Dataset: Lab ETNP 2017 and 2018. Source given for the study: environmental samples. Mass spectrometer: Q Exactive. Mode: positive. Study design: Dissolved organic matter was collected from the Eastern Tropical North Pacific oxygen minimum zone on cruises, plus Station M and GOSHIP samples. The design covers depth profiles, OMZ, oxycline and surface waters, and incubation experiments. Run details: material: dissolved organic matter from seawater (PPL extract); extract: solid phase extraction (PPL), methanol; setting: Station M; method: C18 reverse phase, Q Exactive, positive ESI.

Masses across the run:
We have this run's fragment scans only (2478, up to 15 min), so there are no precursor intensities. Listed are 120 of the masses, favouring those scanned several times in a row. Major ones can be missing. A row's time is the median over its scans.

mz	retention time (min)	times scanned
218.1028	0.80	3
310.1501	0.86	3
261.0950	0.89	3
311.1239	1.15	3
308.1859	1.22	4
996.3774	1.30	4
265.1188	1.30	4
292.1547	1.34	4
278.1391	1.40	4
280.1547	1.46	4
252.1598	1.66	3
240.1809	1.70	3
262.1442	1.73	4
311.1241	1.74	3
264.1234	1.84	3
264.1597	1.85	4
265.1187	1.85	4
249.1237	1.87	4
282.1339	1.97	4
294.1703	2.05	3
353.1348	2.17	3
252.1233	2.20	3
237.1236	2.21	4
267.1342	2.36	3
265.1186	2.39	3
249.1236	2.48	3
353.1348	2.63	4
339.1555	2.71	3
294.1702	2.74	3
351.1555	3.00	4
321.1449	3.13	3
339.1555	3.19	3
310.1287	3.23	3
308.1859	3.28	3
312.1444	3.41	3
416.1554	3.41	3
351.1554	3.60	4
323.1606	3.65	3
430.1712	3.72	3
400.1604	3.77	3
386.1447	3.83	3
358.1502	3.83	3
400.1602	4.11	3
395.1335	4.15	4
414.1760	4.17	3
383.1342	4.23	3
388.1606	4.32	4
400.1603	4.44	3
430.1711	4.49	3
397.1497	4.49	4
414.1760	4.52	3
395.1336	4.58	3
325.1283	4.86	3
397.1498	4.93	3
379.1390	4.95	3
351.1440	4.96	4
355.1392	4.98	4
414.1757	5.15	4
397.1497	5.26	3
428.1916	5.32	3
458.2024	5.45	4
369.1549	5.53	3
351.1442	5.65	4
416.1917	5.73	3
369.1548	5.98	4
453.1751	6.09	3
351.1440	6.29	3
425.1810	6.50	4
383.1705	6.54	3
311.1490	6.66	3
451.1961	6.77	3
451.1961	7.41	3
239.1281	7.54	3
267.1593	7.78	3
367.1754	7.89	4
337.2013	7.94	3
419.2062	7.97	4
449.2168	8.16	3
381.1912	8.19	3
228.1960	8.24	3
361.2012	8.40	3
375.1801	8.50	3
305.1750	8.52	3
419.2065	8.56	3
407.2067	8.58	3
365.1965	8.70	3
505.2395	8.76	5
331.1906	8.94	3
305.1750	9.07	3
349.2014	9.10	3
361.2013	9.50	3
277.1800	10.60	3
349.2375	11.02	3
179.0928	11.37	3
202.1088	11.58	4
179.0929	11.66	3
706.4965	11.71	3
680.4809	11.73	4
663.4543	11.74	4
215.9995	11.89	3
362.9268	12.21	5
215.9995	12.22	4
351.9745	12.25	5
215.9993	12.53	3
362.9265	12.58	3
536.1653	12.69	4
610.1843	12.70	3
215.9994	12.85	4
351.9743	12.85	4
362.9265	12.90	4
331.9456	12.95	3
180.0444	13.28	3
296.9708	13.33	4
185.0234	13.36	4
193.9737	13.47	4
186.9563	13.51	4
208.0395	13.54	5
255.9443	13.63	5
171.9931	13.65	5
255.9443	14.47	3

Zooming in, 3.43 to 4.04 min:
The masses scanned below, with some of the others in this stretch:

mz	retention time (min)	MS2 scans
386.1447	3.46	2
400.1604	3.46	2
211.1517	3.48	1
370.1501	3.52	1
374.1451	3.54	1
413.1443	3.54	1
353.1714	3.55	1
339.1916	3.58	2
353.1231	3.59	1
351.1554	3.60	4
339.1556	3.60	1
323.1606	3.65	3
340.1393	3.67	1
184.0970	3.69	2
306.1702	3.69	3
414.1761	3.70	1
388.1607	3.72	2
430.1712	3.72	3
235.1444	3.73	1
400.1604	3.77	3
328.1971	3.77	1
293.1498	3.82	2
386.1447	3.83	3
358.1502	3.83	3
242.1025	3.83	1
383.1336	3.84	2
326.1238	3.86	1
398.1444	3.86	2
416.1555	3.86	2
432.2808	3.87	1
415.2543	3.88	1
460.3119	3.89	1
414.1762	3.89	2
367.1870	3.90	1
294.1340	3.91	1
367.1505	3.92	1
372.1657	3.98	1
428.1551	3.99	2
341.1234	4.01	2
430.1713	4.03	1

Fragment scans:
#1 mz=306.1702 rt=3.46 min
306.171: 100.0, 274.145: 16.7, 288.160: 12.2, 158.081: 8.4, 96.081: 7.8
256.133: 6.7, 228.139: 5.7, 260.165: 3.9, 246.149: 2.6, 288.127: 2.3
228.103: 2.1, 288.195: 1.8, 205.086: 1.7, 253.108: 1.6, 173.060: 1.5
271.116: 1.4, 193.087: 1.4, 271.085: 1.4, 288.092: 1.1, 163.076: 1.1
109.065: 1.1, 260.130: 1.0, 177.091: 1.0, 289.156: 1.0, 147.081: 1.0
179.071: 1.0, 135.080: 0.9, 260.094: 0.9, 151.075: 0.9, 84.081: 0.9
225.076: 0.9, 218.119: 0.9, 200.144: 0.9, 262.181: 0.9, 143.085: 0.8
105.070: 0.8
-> C17H24NO4+; most likely C17H23NO4 as [M+H]+. No structure assigned. Confidence 0.86.
Peak formulas, by exact mass:
306.171 C17H24NO4+ (precursor)
288.160 C17H22NO3+ loss of H2O
274.145 C16H20NO3+ loss of CH4O
262.181 C16H24NO2+ loss of CO2
260.165 C16H22NO2+ loss of CH2O2
256.133 C16H18NO2+
246.149 C15H20NO2+ loss of C2H4O2
228.139 C15H18NO+ loss of C2H6O3
228.103 C14H14NO2+
218.119 C13H16NO2+ loss of C4H8O2
205.086 C12H13O3+
200.144 C14H18N+
193.087 C11H13O3+
179.071 C10H11O3+
177.091 C11H13O2+
173.060 C11H9O2+
163.076 C10H11O2+
158.081 C7H12NO3+
151.075 C9H11O2+
147.081 C10H11O+
143.085 C11H11+
135.080 C9H11O+
109.065 C7H9O+
105.070 C8H9+
96.081 C6H10N+
84.081 C5H10N+

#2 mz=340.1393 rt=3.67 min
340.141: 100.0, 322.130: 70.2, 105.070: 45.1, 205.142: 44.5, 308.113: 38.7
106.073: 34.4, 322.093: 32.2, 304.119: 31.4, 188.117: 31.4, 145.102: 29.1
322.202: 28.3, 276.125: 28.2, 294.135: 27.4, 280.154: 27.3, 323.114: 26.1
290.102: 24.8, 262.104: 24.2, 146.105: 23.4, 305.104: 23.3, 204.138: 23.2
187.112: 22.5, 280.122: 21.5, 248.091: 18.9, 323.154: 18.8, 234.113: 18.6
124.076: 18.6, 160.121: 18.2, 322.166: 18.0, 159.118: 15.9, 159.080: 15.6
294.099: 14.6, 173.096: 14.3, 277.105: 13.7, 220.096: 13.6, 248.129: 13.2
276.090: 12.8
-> Ion formula probably C16H22NO7+. Confidence 0.81.
Peak formulas, by exact mass:
340.141 C16H22NO7+ (precursor)
322.130 C16H20NO6+ loss of H2O
308.113 C15H18NO6+ loss of CH4O
294.135 C15H20NO5+ loss of CH2O2
290.102 C15H16NO5+
248.129 C14H18NO3+ loss of C2H4O4
248.091 C13H14NO4+ loss of C3H8O3
234.113 C13H16NO3+
220.096 C12H14NO3+
204.138 C13H18NO+
187.112 C13H15O+
173.096 C12H13O+
159.118 C12H15+
159.080 C11H11O+
124.076 C7H10NO+
105.070 C8H9+
Ranked candidates for C16H21NO7 [M+H]+:
COc1cc2c(c(OC)c1OC)C(=O)NC1C2CC(O)C(O)C1O, p=0.10
CCOc1c(OC)cc2c(c1O)C(=O)NC1C2CC(O)C(O)C1O, p=0.08
not listed, p=0.82

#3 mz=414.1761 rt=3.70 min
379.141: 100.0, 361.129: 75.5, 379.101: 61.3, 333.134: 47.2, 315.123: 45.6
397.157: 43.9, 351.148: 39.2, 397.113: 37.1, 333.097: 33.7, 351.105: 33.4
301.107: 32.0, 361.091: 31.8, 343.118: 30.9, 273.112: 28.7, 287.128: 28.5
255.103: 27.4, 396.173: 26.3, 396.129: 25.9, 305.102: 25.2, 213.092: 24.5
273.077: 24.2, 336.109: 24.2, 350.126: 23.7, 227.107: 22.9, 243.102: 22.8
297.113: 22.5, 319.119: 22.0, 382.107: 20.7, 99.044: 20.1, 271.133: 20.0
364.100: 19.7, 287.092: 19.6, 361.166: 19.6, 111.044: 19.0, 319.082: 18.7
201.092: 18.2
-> Composition C19H28NO9+; not identified further. Confidence 1.00.
Peak formulas, by exact mass:
361.129 C19H21O7+ loss of 2 H2O + NH3
343.118 C19H19O6+
336.109 C16H18NO7+
333.134 C18H21O6+
333.097 C17H17O7+
319.119 C17H19O6+
319.082 C16H15O7+
315.123 C18H19O5+
305.102 C16H17O6+
301.107 C17H17O5+
297.113 C18H17O4+
287.128 C17H19O4+
287.092 C16H15O5+
273.112 C16H17O4+
271.133 C17H19O3+
255.103 C16H15O3+
227.107 C15H15O2+
213.092 C14H13O2+
201.092 C13H13O2+
111.044 C6H7O2+
99.044 C5H7O2+

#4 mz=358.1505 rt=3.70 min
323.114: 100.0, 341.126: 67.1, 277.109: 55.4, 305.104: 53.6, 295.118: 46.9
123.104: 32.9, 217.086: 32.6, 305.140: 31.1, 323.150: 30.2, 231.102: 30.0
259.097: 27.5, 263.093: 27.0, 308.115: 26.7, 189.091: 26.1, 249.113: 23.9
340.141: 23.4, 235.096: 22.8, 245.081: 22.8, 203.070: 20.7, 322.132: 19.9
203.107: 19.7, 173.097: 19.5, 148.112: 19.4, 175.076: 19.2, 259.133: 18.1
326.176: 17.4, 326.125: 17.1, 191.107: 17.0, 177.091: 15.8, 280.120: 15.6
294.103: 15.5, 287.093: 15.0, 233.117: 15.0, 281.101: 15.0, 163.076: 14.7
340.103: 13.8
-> Composition C16H24NO8+; not identified further.

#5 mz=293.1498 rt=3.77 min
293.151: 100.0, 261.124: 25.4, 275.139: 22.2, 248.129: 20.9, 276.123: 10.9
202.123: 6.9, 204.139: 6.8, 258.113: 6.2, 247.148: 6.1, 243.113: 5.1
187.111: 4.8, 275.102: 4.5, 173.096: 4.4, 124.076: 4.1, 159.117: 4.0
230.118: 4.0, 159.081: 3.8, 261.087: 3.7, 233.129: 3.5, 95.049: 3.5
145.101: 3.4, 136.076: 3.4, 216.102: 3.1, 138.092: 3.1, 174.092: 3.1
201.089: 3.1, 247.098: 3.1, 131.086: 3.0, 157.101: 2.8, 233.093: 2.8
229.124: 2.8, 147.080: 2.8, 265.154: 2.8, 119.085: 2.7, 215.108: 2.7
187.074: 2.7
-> C15H21N2O4+; most likely C15H20N2O4 as [M+H]+. No structure assigned. Confidence 0.74.
Peak formulas, by exact mass:
293.151 C15H21N2O4+ (precursor)
276.123 C15H18NO4+ loss of NH3
275.139 C15H19N2O3+ loss of H2O
265.154 C14H21N2O3+ loss of CO
261.124 C14H17N2O3+ loss of CH4O
258.113 C15H16NO3+ loss of H2O + NH3
248.129 C14H18NO3+ loss of CH3NO
243.113 C14H15N2O2+
233.129 C13H17N2O2+ loss of C2H4O2
233.093 C12H13N2O3+ loss of C3H8O
230.118 C14H16NO2+ loss of CH5NO2
216.102 C13H14NO2+ loss of C2H7NO2
215.108 C14H15O2+ loss of CH6N2O2
204.139 C13H18NO+ loss of C2H3NO3
202.123 C13H16NO+ loss of C2H5NO3
187.111 C13H15O+
174.092 C11H12NO+
173.096 C12H13O+
159.117 C12H15+
159.081 C11H11O+
157.101 C12H13+
147.080 C10H11O+
138.092 C8H12NO+
136.076 C8H10NO+
131.086 C10H11+
124.076 C7H10NO+
119.085 C9H11+
95.049 C6H7O+
Ranked candidates for C15H20N2O4 [M+H]+:
Bripiodionen, CC(C)C1OC(=C2C(=O)C(CC(N)=O)N=C2O)C=CC1C, p=0.06
Epiderstatin, CC1CC(C)C(O)=NC1=CC(=O)CC1CC(=O)N=C(O)C1, p=0.05
not listed, p=0.89

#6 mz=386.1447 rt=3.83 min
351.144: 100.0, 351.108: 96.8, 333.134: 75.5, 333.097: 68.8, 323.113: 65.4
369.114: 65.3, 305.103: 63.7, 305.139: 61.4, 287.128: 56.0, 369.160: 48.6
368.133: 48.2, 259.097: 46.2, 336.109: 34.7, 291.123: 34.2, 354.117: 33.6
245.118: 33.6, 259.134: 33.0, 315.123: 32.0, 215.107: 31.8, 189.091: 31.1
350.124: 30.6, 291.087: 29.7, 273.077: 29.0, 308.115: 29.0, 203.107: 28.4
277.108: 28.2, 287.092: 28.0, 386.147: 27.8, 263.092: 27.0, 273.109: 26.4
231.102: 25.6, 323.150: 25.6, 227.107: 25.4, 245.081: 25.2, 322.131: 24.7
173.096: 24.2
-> Composition C17H24NO9+; not identified further. Confidence 1.00.
Peak formulas, by exact mass:
386.147 C17H24NO9+ (precursor)
368.133 C17H22NO8+ loss of H2O
351.108 C17H19O8+ loss of H2O + NH3
350.124 C17H20NO7+ loss of 2 H2O
336.109 C16H18NO7+
333.097 C17H17O7+ loss of 2 H2O + NH3
323.113 C16H19O7+ loss of CH5NO2
305.103 C16H17O6+
291.123 C16H19O5+ loss of CH5NO4
291.087 C15H15O6+
287.092 C16H15O5+
277.108 C15H17O5+
263.092 C14H15O5+
259.097 C15H15O4+
245.118 C15H17O3+
245.081 C14H13O4+
231.102 C14H15O3+
227.107 C15H15O2+
215.107 C14H15O2+
203.107 C13H15O2+
189.091 C12H13O2+
173.096 C12H13O+

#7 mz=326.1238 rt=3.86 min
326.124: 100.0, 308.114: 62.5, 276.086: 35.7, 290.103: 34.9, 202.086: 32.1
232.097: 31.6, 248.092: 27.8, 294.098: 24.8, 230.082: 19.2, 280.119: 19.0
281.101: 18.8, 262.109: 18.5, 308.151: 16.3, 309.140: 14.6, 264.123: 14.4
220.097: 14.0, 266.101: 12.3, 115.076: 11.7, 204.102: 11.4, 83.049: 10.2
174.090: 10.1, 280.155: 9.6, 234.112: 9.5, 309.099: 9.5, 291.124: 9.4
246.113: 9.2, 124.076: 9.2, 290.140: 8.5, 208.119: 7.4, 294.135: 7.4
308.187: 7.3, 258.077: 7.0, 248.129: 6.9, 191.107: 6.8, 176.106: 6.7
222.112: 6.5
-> C15H20NO7+; most likely C15H19NO7 as [M+H]+. No structure assigned. Confidence 0.85.
Peak formulas, by exact mass:
326.124 C15H20NO7+ (precursor)
308.114 C15H18NO6+ loss of H2O
294.098 C14H16NO6+ loss of CH4O
290.103 C15H16NO5+ loss of 2 H2O
280.119 C14H18NO5+ loss of CH2O2
264.123 C14H18NO4+ loss of CH2O3
258.077 C14H12NO4+
248.129 C14H18NO3+ loss of CH2O4
248.092 C13H14NO4+ loss of C2H6O3
246.113 C14H16NO3+ loss of CH4O4
234.112 C13H16NO3+ loss of C2H4O4
232.097 C13H14NO3+ loss of C2H6O4
230.082 C13H12NO3+
222.112 C12H16NO3+
220.097 C12H14NO3+
204.102 C12H14NO2+
202.086 C12H12NO2+
191.107 C12H15O2+
124.076 C7H10NO+
115.076 C6H11O2+
83.049 C5H7O+

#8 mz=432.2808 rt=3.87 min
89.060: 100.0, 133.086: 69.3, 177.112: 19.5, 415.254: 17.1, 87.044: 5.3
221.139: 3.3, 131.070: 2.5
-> Likely Nonaethylene glycol, OCCOCCOCCOCCOCCOCCOCCOCCOCCO (C18H38O10, [M+NH4]+). Confidence 0.88.
Peak formulas, by exact mass:
415.254 C18H39O10+ loss of NH3
177.112 C8H17O4+ (*CCOCCOCCOCCO)
133.086 C6H13O3+ (*CCOCCOCCO)
89.060 C4H9O2+ (*CCOCCO)
87.044 C4H7O2+
Ranked candidates for C18H38O10 [M+NH4]+:
Nonaethylene glycol, OCCOCCOCCOCCOCCOCCOCCOCCOCCO, p=0.88
not listed, p=0.12

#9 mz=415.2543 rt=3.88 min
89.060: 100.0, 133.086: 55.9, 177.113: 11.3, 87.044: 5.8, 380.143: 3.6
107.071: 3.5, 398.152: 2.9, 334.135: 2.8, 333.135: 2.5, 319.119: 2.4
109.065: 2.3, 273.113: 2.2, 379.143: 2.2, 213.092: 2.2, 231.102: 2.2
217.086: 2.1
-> Elutes with scan 8, and the two masses fit one molecule, C18H38O10, as [M+NH4]+ there and [M+H]+ here. Likely Nonaethylene glycol, OCCOCCOCCOCCOCCOCCOCCOCCOCCO (C18H38O10, [M+H]+). Confidence 0.89. Likely class: Organooxygen compounds.
Peak formulas, by exact mass:
177.113 C8H17O4+ (*CCOCCOCCOCCO)
133.086 C6H13O3+ (*CCOCCOCCO)
89.060 C4H9O2+ (*CCOCCO)
87.044 C4H7O2+
Ranked candidates for C18H38O10 [M+H]+:
Nonaethylene glycol, OCCOCCOCCOCCOCCOCCOCCOCCOCCO, p=0.89
not listed, p=0.11

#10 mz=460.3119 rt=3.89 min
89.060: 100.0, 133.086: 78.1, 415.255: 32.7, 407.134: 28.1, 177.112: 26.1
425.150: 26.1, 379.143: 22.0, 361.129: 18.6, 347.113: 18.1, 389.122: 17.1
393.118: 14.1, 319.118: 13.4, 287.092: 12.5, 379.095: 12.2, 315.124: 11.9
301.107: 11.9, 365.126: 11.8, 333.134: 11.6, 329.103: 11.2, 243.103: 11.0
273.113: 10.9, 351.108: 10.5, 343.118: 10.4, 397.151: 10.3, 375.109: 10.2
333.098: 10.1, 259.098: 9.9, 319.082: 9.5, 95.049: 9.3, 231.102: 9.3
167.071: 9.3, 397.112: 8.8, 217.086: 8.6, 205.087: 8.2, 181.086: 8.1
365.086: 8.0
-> Ion formula probably C20H46NO10+. This scan alone may not settle the call. Some main peaks are unassigned, so the spectrum may be mixed.

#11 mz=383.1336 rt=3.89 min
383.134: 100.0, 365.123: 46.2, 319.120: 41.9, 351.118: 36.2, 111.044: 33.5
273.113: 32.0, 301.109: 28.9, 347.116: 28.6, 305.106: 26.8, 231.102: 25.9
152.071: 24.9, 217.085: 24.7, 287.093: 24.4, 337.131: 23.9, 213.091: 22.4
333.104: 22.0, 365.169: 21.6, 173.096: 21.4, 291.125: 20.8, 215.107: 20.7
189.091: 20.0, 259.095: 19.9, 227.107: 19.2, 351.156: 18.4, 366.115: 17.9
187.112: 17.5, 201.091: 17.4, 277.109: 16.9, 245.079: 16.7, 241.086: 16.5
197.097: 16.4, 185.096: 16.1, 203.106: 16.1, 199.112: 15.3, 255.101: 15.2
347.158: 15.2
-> C18H23O9+; most likely C18H22O9 as [M+H]+. No structure assigned. Confidence 0.88.
Peak formulas, by exact mass:
383.134 C18H23O9+ (precursor)
365.123 C18H21O8+ loss of H2O
273.113 C16H17O4+
255.101 C16H15O3+
241.086 C15H13O3+
231.102 C14H15O3+
227.107 C15H15O2+
215.107 C14H15O2+
213.091 C14H13O2+
203.106 C13H15O2+
201.091 C13H13O2+
199.112 C14H15O+
197.097 C14H13O+
189.091 C12H13O2+
187.112 C13H15O+
185.096 C13H13O+
173.096 C12H13O+
111.044 C6H7O2+

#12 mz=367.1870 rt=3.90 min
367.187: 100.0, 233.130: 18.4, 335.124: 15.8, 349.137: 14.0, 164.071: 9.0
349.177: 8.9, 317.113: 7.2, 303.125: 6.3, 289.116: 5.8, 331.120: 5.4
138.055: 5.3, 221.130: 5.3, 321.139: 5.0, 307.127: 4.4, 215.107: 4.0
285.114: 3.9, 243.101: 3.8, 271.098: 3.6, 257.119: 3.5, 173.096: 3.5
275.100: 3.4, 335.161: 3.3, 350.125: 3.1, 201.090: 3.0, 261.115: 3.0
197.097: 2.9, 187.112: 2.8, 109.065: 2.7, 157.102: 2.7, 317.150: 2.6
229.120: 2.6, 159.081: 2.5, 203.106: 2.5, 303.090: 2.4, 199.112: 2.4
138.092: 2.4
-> Ion formula probably C18H27N2O6+.

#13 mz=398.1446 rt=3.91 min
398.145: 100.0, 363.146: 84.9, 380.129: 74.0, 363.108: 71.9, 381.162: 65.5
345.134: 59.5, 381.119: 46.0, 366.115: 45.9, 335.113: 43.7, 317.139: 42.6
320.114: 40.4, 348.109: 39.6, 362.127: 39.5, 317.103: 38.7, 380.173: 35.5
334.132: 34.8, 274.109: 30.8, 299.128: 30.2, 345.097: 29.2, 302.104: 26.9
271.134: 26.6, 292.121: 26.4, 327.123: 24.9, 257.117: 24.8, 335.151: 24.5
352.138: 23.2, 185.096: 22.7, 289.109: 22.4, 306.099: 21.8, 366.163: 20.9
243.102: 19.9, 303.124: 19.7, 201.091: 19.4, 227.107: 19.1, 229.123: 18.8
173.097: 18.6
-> Ion formula probably C18H24NO9+.

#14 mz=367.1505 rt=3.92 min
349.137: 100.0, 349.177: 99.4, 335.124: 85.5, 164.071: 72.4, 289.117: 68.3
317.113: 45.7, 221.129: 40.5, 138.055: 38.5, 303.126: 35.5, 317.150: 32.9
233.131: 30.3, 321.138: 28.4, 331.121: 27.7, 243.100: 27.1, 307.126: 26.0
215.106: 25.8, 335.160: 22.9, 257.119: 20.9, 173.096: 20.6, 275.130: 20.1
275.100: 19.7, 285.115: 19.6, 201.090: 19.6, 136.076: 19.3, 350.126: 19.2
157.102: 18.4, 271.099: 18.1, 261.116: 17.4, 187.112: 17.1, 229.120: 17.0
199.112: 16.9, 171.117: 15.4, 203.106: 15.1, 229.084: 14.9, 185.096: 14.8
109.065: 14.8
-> Ion formula probably C17H23N2O7+.

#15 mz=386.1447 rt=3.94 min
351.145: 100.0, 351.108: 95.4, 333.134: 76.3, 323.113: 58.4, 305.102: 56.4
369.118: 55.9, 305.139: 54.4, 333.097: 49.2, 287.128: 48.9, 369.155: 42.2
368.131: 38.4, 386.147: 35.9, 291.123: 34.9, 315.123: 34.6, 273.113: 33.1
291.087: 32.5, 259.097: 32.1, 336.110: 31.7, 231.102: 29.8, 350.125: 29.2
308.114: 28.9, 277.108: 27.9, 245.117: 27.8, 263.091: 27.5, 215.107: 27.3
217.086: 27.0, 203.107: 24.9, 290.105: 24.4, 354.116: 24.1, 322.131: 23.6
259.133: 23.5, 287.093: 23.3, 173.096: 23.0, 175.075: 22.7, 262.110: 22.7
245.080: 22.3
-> Composition C17H24NO9+; not identified further. Confidence 1.00.
Peak formulas, by exact mass:
386.147 C17H24NO9+ (precursor)
369.118 C17H21O9+ loss of NH3
351.108 C17H19O8+ loss of H2O + NH3
333.097 C17H17O7+ loss of 2 H2O + NH3
323.113 C16H19O7+ loss of CH5NO2
308.114 C15H18NO6+ loss of C2H6O3
305.102 C16H17O6+
291.123 C16H19O5+ loss of CH5NO4
291.087 C15H15O6+
287.093 C16H15O5+
277.108 C15H17O5+
273.113 C16H17O4+
263.091 C14H15O5+
259.133 C16H19O3+
259.097 C15H15O4+
245.117 C15H17O3+
245.080 C14H13O4+
231.102 C14H15O3+
217.086 C13H13O3+
215.107 C14H15O2+
203.107 C13H15O2+
175.075 C11H11O2+
173.096 C12H13O+

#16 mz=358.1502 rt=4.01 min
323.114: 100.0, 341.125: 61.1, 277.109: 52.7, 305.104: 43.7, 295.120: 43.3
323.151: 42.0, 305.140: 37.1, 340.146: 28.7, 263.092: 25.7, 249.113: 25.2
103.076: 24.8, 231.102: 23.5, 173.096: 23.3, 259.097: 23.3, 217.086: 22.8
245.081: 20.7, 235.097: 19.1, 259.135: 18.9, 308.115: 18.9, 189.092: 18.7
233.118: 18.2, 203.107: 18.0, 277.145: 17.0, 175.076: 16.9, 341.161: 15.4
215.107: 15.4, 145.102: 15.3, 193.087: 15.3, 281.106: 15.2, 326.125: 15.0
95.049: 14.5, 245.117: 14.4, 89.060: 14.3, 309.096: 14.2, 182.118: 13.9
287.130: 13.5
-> C16H24NO8+; most likely C16H20O8 as [M+NH4]+. No structure assigned.

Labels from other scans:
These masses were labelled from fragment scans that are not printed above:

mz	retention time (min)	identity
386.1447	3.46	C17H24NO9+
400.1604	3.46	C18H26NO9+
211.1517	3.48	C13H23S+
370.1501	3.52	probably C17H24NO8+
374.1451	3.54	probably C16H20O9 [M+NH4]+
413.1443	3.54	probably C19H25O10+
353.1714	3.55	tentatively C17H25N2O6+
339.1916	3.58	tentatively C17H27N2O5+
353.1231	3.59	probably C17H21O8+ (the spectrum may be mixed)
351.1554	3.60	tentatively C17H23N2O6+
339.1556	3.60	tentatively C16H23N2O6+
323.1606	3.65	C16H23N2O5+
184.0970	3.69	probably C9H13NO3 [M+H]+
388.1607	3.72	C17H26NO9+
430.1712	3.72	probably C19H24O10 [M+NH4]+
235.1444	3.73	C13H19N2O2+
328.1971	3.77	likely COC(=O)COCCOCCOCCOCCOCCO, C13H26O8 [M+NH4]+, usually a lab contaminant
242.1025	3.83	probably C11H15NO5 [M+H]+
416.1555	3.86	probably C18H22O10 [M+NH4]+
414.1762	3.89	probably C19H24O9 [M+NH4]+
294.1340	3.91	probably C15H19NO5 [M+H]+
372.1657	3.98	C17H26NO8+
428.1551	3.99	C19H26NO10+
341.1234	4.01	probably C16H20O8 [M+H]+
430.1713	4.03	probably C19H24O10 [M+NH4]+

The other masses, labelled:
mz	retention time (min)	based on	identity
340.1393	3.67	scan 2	tentatively C16H22NO7+
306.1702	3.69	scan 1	probably C17H23NO4 [M+H]+
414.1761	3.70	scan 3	C19H28NO9+
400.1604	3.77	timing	probably [M+NH4]+ of the molecule that gives 383.1336 (C18H22O9)
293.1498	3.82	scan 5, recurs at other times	probably C15H20N2O4 [M+H]+ (perhaps background, or a peak's tail)
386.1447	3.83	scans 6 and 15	C17H24NO9+
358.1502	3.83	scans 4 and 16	probably C16H20O8 [M+NH4]+
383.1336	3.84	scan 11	probably C18H22O9 [M+H]+
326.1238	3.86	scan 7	probably C15H19NO7 [M+H]+
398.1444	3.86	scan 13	tentatively C18H24NO9+
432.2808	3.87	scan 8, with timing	probably [M+NH4]+ of the molecule that gives 415.2543 (likely Nonaethylene glycol), usually a lab contaminant
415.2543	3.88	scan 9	likely Nonaethylene glycol, C18H38O10 [M+H]+, usually a lab contaminant
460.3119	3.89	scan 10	tentatively C20H46NO10+ (the spectrum may be mixed), in a PEG-type series, so probably a contaminant
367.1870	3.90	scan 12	tentatively C18H27N2O6+
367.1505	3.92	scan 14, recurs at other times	tentatively C17H23N2O7+ (perhaps background, or a peak's tail)

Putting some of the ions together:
- At 3.84 min, 2 masses probably come from one molecule, C18H22O9: 383.1336 [M+H]+ and 400.1604 [M+NH4]+.
- At 3.88 min, 2 masses probably come from one molecule, likely Nonaethylene glycol (C18H38O10), usually a lab contaminant: 415.2543 [M+H]+ and 432.2808 [M+NH4]+.